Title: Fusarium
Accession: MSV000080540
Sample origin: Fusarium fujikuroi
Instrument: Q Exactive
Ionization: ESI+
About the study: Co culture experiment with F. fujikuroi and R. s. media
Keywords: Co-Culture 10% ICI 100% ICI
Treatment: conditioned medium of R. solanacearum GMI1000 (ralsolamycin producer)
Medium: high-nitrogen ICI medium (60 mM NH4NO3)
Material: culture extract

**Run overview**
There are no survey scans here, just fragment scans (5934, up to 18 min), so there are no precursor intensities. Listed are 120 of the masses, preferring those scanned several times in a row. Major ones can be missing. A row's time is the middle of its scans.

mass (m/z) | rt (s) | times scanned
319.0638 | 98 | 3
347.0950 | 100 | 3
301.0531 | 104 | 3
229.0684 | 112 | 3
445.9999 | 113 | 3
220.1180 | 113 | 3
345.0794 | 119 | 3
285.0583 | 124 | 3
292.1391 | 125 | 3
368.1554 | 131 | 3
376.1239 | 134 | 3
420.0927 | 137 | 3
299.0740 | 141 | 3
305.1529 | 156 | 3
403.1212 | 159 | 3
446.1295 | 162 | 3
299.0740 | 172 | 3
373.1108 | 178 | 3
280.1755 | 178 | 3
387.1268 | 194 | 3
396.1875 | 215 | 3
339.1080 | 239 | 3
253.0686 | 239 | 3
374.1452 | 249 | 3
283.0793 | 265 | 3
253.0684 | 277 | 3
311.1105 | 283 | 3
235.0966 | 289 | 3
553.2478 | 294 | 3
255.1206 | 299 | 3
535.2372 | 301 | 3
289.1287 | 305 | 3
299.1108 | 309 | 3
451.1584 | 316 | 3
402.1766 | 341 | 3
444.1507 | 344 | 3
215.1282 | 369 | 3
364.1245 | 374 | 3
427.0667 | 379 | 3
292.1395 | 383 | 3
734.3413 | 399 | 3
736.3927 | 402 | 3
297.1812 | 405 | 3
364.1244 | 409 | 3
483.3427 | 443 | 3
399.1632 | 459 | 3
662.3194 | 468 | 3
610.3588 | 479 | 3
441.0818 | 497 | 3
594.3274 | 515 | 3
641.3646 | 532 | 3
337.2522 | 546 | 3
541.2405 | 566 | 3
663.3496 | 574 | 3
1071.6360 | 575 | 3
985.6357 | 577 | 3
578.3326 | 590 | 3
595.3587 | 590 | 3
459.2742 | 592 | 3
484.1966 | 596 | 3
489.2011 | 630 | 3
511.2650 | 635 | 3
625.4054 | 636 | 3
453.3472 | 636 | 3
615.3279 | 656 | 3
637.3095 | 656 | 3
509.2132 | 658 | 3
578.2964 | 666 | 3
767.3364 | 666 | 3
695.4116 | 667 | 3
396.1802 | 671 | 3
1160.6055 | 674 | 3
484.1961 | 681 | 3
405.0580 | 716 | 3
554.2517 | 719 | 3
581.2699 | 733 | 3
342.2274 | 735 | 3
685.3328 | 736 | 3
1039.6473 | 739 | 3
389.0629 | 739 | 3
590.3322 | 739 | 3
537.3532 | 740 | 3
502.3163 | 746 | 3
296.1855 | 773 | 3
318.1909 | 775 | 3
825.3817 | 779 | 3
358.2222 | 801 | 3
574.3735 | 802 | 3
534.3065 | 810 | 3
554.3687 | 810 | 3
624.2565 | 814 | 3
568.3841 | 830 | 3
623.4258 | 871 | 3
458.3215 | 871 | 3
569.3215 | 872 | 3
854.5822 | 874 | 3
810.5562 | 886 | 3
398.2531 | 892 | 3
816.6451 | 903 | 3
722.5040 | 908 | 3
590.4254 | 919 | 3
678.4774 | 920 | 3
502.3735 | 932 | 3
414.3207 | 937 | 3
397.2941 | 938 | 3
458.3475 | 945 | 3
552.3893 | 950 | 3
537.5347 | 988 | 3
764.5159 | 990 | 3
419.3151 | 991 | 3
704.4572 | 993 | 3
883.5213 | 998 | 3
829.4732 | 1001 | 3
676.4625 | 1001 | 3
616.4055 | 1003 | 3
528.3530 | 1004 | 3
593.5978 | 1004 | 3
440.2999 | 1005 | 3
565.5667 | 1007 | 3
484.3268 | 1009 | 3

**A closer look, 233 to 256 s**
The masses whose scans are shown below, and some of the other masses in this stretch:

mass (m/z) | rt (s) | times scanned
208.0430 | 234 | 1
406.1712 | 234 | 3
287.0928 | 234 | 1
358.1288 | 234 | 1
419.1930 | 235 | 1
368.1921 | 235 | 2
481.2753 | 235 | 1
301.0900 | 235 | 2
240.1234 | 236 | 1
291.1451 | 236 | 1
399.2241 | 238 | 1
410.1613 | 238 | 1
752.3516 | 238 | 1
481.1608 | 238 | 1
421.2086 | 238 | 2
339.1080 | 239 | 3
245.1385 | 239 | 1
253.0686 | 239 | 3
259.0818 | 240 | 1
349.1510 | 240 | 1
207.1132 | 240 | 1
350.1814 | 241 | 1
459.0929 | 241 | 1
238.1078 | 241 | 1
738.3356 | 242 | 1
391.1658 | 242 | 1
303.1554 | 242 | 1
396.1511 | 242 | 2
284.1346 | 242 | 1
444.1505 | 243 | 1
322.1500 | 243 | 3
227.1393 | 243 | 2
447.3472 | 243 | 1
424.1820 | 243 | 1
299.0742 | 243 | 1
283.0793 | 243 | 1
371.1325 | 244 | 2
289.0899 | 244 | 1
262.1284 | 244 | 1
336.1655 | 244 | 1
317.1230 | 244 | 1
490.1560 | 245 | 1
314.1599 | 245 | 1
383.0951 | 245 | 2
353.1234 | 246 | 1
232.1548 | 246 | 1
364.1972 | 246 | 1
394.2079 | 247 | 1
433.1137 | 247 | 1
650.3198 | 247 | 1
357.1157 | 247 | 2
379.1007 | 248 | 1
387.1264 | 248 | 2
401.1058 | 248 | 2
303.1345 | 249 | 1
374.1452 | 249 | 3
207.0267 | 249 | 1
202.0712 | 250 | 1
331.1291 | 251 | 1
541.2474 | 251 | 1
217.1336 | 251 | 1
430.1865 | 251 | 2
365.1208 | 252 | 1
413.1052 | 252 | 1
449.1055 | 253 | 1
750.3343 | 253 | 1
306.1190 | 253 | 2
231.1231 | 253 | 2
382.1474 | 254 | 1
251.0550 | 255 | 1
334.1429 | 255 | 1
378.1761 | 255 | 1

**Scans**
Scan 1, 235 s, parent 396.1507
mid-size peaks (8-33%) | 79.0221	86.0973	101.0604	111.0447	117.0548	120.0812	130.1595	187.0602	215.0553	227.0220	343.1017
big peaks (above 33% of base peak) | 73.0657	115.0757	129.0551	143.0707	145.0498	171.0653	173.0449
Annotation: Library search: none. Formula: undetermined. Low-mass fragments fit 130.1595 C8H20N+, 129.0551 C6H9O3+, 120.0812 C8H10N+, 117.0548 C5H9O3+, 115.0757 C6H11O2+, 111.0447 C6H7O2+, 101.0604 C5H9O2+, 86.0973 C5H12N+, 73.0657 C4H9O+.

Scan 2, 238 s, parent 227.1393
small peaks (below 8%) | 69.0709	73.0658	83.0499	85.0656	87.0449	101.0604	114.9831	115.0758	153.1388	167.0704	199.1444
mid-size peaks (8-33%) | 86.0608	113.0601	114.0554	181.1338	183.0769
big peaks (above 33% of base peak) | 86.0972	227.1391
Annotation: C11H19N2O3+; most likely C11H18N2O3 as [M+H]+. No structure assigned. Confidence 0.94. Likely class: Carboxylic acids and derivatives.
Annotated peaks: 69.0709: C5H9+ | 73.0658: C4H9O+ | 83.0499: C5H7O+ | 85.0656: C5H9O+ | 86.0608: C4H8NO+ | 86.0972: C5H12N+ | 87.0449: C4H7O2+ | 101.0604: C5H9O2+ | 113.0601: C6H9O2+ | 114.0554: C5H8NO2+ | 115.0758: C6H11O2+ | 153.1388: C9H17N2+ (C2H2O3 lost) | 167.0704: C9H11O3+ (C2H8N2 lost) | 181.1338: C10H17N2O+ (CH2O2 lost) | 183.0769: C8H11N2O3+ (C3H8 lost) | 199.1444: C10H19N2O2+ (CO lost) | 227.1391: C11H19N2O3+ (precursor)
Ranked candidates for C11H18N2O3 [M+H]+: 0.06 CCC(C)C1NC(=O)C2C(O)CCN2C1=O | 0.04 CC(C)CC1NC(=O)C2C(O)CCN2C1=O | 0.90 other

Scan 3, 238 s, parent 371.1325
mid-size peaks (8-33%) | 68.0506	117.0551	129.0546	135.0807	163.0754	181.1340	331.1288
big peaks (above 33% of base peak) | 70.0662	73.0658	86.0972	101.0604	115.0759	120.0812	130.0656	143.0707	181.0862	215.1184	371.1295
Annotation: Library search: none. Formula: undetermined. Low-mass fragments fit 135.0807 C9H11O+, 130.0656 C9H8N+, 120.0812 C8H10N+, 117.0551 C5H9O3+, 115.0759 C6H11O2+, 101.0604 C5H9O2+, 86.0972 C5H12N+.

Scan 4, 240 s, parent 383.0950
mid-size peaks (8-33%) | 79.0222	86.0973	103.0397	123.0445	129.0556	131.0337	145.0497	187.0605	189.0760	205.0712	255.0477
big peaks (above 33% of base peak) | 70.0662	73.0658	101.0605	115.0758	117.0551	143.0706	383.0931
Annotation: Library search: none. Formula: undetermined. Low-mass fragments fit 129.0556 C6H9O3+, 123.0445 C7H7O2+, 117.0551 C5H9O3+, 115.0758 C6H11O2+, 103.0397 C4H7O3+, 101.0605 C5H9O2+, 86.0973 C5H12N+.

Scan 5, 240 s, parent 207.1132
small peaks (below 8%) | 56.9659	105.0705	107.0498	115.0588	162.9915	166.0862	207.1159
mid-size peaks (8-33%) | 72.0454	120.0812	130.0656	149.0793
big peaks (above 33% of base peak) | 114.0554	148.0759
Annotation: [M+H]+ of C11H14N2O2; best candidate, uncertain: N-Acetylkynuramine, CC(=O)NCCC(=O)c1ccccc1N. Confidence 0.65.
Annotated peaks: 72.0454: C3H6NO+ | 105.0705: C8H9+ | 114.0554: C5H8NO2+ (C6H7N lost) | 120.0812: C8H10N+ (C3H5NO2 lost) | 130.0656: C9H8N+ (C2H7NO2 lost) | 148.0759: C9H10NO+ (C2H5NO lost) | 207.1159: C11H15N2O2+ (precursor)
Ranked candidates for C11H14N2O2 [M+H]+: 0.65 N-Acetylkynuramine, CC(=O)NCCC(=O)c1ccccc1N | 0.35 other

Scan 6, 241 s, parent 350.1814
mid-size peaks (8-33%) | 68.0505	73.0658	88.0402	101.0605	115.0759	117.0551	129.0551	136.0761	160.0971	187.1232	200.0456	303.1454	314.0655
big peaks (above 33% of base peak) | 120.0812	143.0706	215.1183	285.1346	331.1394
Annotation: Ion formula probably C15H28NO8+. The call may need more than this one scan. Confidence 0.58.
Annotated peaks: 73.0658: C4H9O+ | 101.0605: C5H9O2+ | 115.0759: C6H11O2+ | 117.0551: C5H9O3+ | 129.0551: C6H9O3+ | 160.0971: C7H14NO3+ | 285.1346: C14H21O6+ | 303.1454: C14H23O7+ (CH5NO lost)

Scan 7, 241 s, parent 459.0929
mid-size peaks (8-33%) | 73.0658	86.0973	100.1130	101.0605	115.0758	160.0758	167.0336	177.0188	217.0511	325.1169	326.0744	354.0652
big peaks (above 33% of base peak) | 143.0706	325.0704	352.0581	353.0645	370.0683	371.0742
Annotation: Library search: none. Formula: undetermined. Low-mass fragments fit 115.0758 C6H11O2+, 101.0605 C5H9O2+, 100.1130 C6H14N+, 86.0973 C5H12N+.

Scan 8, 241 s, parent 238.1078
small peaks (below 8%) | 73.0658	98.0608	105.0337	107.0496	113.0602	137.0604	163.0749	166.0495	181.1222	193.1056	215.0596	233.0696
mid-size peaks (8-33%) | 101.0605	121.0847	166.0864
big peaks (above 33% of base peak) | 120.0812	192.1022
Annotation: C12H16NO4+; most likely C12H15NO4 as [M+H]+. No structure assigned. Confidence 0.97. Likely class: Carboxylic acids and derivatives.
Annotated peaks: 73.0658: C4H9O+ | 101.0605: C5H9O2+ | 120.0812: C8H10N+ | 166.0864: C9H12NO2+ (C3H4O2 lost) | 192.1022: C11H14NO2+ (CH2O2 lost)

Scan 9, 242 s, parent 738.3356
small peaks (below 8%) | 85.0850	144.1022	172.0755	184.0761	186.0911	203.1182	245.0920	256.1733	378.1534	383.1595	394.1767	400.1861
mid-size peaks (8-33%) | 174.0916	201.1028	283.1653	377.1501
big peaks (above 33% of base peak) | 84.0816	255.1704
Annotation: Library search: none. Formula: undetermined. Low-mass fragments fit 144.1022 C7H14NO2+, 84.0816 C5H10N+.

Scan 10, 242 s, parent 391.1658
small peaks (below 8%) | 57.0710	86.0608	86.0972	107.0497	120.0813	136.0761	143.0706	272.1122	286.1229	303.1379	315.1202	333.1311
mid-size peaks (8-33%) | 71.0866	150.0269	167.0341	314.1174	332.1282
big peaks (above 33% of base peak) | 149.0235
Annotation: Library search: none. Formula candidates: C23H23N2O4+, score 0.59. Top candidate: [M+H]+ of C23H22N2O4. Under C23H23N2O4+: assigned ions: 332.1282 C21H18NO3+, 314.1174 C21H16NO2+, 286.1229 C20H16NO+, 167.0341 C8H7O4+, 149.0235 C8H5O3+, 120.0813 C8H10N+, 86.0608 C4H8NO+, 71.0866 C5H11+, 57.0710 C4H9+.

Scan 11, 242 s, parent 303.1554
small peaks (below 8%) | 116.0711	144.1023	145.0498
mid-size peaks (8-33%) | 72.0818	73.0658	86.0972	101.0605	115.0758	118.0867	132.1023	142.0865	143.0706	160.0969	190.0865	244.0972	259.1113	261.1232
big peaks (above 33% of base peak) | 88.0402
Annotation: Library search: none. Formula: undetermined. Low-mass fragments fit 144.1023 C7H14NO2+, 142.0865 C7H12NO2+, 132.1023 C6H14NO2+, 118.0867 C5H12NO2+, 116.0711 C5H10NO2+, 115.0758 C6H11O2+, 101.0605 C5H9O2+, 88.0402 C3H6NO2+, 86.0972 C5H12N+.

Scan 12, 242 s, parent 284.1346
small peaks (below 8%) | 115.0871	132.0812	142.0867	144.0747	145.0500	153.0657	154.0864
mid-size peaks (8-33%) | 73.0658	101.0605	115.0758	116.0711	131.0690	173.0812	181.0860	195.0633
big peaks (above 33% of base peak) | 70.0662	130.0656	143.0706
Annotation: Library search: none. Formula: undetermined. Low-mass fragments fit 116.0711 C5H10NO2+, 115.0871 C5H11N2O+, 115.0758 C6H11O2+, 101.0605 C5H9O2+.

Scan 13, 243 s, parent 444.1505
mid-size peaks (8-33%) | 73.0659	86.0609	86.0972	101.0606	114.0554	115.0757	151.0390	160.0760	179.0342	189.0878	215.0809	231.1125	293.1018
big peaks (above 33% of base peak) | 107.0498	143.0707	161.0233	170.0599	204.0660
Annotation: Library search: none. Formula candidates: C20H30NO6S2+, score 0.10. Low-mass fragments fit 115.0757 C6H11O2+, 114.0554 C5H8NO2+, 107.0498 C7H7O+, 101.0606 C5H9O2+, 86.0972 C5H12N+, 86.0609 C4H8NO+.

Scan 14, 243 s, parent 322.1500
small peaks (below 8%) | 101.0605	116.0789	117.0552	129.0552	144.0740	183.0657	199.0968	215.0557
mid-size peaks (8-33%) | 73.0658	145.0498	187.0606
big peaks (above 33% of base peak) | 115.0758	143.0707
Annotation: Ion formula probably C13H24NO8+. Confidence 0.55.
Annotated peaks: 73.0658: C4H9O+ | 101.0605: C5H9O2+ | 115.0758: C6H11O2+ | 117.0552: C5H9O3+ | 145.0498: C6H9O4+ | 187.0606: C8H11O5+

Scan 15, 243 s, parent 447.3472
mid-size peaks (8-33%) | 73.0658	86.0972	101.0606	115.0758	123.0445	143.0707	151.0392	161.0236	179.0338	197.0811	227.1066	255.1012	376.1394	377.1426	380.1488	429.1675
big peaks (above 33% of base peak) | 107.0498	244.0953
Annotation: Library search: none. Formula: undetermined. Low-mass fragments fit 123.0445 C7H7O2+, 115.0758 C6H11O2+, 107.0498 C7H7O+, 101.0606 C5H9O2+, 86.0972 C5H12N+.

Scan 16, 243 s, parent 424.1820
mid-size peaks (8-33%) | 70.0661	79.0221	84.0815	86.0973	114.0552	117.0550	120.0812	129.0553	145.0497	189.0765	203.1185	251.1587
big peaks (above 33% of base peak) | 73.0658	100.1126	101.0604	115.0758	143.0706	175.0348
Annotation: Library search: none. Formula: undetermined. Low-mass fragments fit 129.0553 C6H9O3+, 120.0812 C8H10N+, 117.0550 C5H9O3+, 115.0758 C6H11O2+, 114.0552 C5H8NO2+, 101.0604 C5H9O2+, 100.1126 C6H14N+, 86.0973 C5H12N+, 84.0815 C5H10N+.

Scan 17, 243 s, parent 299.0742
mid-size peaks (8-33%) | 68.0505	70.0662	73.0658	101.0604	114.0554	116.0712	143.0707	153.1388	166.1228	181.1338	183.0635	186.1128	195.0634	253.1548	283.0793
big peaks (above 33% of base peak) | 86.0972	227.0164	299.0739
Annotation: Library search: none. Formula: undetermined. Low-mass fragments fit 116.0712 C5H10NO2+, 114.0554 C5H8NO2+, 101.0604 C5H9O2+, 86.0972 C5H12N+.

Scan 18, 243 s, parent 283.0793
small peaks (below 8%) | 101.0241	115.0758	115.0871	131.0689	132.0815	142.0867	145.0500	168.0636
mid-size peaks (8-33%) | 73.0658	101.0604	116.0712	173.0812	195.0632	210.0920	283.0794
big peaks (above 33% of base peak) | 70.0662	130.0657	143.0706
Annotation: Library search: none. Formula: undetermined. Low-mass fragments fit 132.0815 C9H10N+, 130.0657 C9H8N+, 116.0712 C5H10NO2+, 115.0871 C5H11N2O+, 115.0758 C6H11O2+, 101.0604 C5H9O2+, 101.0241 C4H5O3+.

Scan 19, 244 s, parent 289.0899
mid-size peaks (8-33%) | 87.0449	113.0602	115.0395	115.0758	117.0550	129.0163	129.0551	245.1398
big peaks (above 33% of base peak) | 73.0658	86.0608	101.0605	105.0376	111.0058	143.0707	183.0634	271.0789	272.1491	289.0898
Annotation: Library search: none. Formula: undetermined. Low-mass fragments fit 129.0551 C6H9O3+, 117.0550 C5H9O3+, 115.0758 C6H11O2+, 115.0395 C5H7O3+, 113.0602 C6H9O2+, 101.0605 C5H9O2+, 87.0449 C4H7O2+, 86.0608 C4H8NO+.

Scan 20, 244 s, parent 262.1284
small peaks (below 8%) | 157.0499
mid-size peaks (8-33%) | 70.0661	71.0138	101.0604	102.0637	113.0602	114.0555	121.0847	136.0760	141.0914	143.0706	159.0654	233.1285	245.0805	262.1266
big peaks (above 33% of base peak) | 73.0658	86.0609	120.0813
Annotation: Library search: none. Formula: undetermined. Low-mass fragments fit 141.0914 C8H13O2+, 136.0760 C8H10NO+, 120.0813 C8H10N+, 114.0555 C5H8NO2+, 113.0602 C6H9O2+, 101.0604 C5H9O2+, 86.0609 C4H8NO+.

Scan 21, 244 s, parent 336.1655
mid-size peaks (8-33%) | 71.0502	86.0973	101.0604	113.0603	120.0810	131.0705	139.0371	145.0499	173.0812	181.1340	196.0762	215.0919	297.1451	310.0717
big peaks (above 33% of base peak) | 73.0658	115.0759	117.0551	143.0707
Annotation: Ion formula probably C14H26NO8+. The call may need more than this one scan. Confidence 0.59.
Annotated peaks: 71.0502: C4H7O+ | 73.0658: C4H9O+ | 101.0604: C5H9O2+ | 113.0603: C6H9O2+ | 115.0759: C6H11O2+ | 117.0551: C5H9O3+ | 131.0705: C6H11O3+ | 145.0499: C6H9O4+ | 173.0812: C8H13O4+ | 215.0919: C10H15O5+

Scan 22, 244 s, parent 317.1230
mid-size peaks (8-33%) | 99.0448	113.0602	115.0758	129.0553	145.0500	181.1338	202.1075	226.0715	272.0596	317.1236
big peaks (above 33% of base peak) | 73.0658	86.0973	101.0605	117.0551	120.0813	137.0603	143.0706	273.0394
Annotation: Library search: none. Formula: undetermined. Precursor loses C6H12O6 to 137.0603. Low-mass fragments fit 129.0553 C6H9O3+, 120.0813 C8H10N+, 117.0551 C5H9O3+, 115.0758 C6H11O2+, 113.0602 C6H9O2+, 101.0605 C5H9O2+, 99.0448 C5H7O2+, 86.0973 C5H12N+.

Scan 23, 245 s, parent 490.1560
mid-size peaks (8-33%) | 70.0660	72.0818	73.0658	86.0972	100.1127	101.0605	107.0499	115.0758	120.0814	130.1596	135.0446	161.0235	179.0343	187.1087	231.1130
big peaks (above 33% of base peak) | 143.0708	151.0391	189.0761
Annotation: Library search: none. Formula: undetermined. Low-mass fragments fit 130.1596 C8H20N+, 120.0814 C8H10N+, 115.0758 C6H11O2+, 107.0499 C7H7O+, 101.0605 C5H9O2+, 100.1127 C6H14N+, 86.0972 C5H12N+, 70.0660 C4H8N+.

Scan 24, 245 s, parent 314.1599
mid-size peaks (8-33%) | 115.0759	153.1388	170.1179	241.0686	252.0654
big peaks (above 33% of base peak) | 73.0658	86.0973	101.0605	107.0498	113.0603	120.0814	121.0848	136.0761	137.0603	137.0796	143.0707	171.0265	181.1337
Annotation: Ion formula probably C15H24NO6+. Confidence 0.74.
Annotated peaks: 73.0658: C4H9O+ | 86.0973: C5H12N+ | 101.0605: C5H9O2+ | 107.0498: C7H7O+ | 113.0603: C6H9O2+ | 115.0759: C6H11O2+ | 120.0814: C8H10N+ | 136.0761: C8H10NO+ | 137.0603: C8H9O2+ | 170.1179: C9H16NO2+

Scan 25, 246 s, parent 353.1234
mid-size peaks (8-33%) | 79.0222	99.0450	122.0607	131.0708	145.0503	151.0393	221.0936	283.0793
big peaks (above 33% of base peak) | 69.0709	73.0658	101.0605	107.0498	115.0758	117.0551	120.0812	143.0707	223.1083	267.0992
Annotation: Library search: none. Formula: undetermined. Low-mass fragments fit 145.0503 C6H9O4+, 131.0708 C6H11O3+, 122.0607 C7H8NO+, 120.0812 C8H10N+, 117.0551 C5H9O3+, 115.0758 C6H11O2+, 107.0498 C7H7O+, 101.0605 C5H9O2+, 99.0450 C5H7O2+.

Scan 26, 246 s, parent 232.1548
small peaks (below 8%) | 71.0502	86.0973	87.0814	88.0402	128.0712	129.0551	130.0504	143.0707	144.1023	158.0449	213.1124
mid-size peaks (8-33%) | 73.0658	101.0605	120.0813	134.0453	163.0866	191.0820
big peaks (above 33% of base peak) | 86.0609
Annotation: Ion formula probably C11H22NO4+. Confidence 0.71.
Annotated peaks: 71.0502: C4H7O+ | 73.0658: C4H9O+ | 86.0609: C4H8NO+ | 86.0973: C5H12N+ | 87.0814: C5H11O+ | 88.0402: C3H6NO2+ | 101.0605: C5H9O2+ | 120.0813: C8H10N+ | 128.0712: C6H10NO2+ | 129.0551: C6H9O3+ | 130.0504: C5H8NO3+ | 134.0453: C4H8NO4+ (C7H14 lost) | 144.1023: C7H14NO2+ (C4H8O2 lost)

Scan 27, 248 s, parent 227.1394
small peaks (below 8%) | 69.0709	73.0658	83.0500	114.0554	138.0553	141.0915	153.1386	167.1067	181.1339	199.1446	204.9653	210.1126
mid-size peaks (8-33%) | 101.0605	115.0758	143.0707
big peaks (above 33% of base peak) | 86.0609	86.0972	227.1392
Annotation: C11H19N2O3+; most likely C11H18N2O3 as [M+H]+. No structure assigned. Confidence 1.00. Likely class: Carboxylic acids and derivatives.
Annotated peaks: 69.0709: C5H9+ | 73.0658: C4H9O+ | 86.0609: C4H8NO+ | 86.0972: C5H12N+ | 101.0605: C5H9O2+ | 114.0554: C5H8NO2+ | 115.0758: C6H11O2+ | 138.0553: C7H8NO2+ (C4H11NO lost) | 141.0915: C8H13O2+ (C3H6N2O lost) | 181.1339: C10H17N2O+ (CH2O2 lost) | 199.1446: C10H19N2O2+ (CO lost) | 227.1392: C11H19N2O3+ (precursor)

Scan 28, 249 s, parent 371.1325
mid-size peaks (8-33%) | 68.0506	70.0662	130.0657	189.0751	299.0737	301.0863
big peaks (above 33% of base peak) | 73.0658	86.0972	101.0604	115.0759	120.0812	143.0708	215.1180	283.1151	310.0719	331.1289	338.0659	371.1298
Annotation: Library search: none. Formula: undetermined. Low-mass fragments fit 130.0657 C9H8N+, 120.0812 C8H10N+, 115.0759 C6H11O2+, 101.0604 C5H9O2+, 86.0972 C5H12N+.

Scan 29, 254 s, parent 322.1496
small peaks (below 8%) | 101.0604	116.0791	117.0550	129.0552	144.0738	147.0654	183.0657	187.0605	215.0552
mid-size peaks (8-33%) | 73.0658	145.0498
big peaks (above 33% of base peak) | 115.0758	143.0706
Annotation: Ion formula probably C13H24NO8+. Confidence 0.55.
Annotated peaks: 73.0658: C4H9O+ | 101.0604: C5H9O2+ | 115.0758: C6H11O2+ | 117.0550: C5H9O3+ | 145.0498: C6H9O4+ | 187.0605: C8H11O5+

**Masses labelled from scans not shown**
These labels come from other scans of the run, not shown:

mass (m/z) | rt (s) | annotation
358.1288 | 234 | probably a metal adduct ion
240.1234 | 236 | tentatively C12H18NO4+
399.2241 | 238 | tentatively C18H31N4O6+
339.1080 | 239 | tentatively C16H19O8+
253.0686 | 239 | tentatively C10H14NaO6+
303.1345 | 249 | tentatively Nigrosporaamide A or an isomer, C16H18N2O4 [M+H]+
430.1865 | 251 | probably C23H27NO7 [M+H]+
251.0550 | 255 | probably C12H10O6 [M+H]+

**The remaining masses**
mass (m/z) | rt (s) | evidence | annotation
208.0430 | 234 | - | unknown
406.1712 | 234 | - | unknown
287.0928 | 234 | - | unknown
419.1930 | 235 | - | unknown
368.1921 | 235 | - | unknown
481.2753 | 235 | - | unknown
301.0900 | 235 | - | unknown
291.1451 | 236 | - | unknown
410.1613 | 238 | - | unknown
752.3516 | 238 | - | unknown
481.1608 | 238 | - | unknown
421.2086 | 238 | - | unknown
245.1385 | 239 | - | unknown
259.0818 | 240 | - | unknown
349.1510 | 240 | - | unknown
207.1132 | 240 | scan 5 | tentatively N-Acetylkynuramine, C11H14N2O2 [M+H]+
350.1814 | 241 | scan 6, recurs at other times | tentatively C15H28NO8+ (perhaps background, or a peak's tail)
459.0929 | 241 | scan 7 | unknown
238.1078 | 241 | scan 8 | probably C12H15NO4 [M+H]+
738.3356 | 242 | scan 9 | unknown
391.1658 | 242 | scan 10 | unknown
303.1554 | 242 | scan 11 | unknown
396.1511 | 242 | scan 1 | unknown
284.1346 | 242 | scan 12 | unknown
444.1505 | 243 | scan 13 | unknown
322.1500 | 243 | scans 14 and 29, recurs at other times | tentatively C13H24NO8+ (perhaps background, or a peak's tail)
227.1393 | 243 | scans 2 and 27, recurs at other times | probably C11H18N2O3 [M+H]+ (perhaps background, or a peak's tail)
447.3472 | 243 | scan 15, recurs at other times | unknown (perhaps background, or a peak's tail)
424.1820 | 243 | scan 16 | unknown
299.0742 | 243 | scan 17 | unknown
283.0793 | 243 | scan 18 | unknown
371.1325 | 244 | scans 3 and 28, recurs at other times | unknown (perhaps background, or a peak's tail)
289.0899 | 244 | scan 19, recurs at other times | unknown (perhaps background, or a peak's tail)
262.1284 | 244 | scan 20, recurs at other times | unknown (perhaps background, or a peak's tail)
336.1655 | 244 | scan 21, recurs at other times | tentatively C14H26NO8+ (perhaps background, or a peak's tail)
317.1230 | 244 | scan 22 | unknown
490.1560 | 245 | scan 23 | unknown
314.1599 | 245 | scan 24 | tentatively C15H24NO6+
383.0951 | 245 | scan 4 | unknown
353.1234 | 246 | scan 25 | unknown
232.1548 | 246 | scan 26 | tentatively C11H22NO4+
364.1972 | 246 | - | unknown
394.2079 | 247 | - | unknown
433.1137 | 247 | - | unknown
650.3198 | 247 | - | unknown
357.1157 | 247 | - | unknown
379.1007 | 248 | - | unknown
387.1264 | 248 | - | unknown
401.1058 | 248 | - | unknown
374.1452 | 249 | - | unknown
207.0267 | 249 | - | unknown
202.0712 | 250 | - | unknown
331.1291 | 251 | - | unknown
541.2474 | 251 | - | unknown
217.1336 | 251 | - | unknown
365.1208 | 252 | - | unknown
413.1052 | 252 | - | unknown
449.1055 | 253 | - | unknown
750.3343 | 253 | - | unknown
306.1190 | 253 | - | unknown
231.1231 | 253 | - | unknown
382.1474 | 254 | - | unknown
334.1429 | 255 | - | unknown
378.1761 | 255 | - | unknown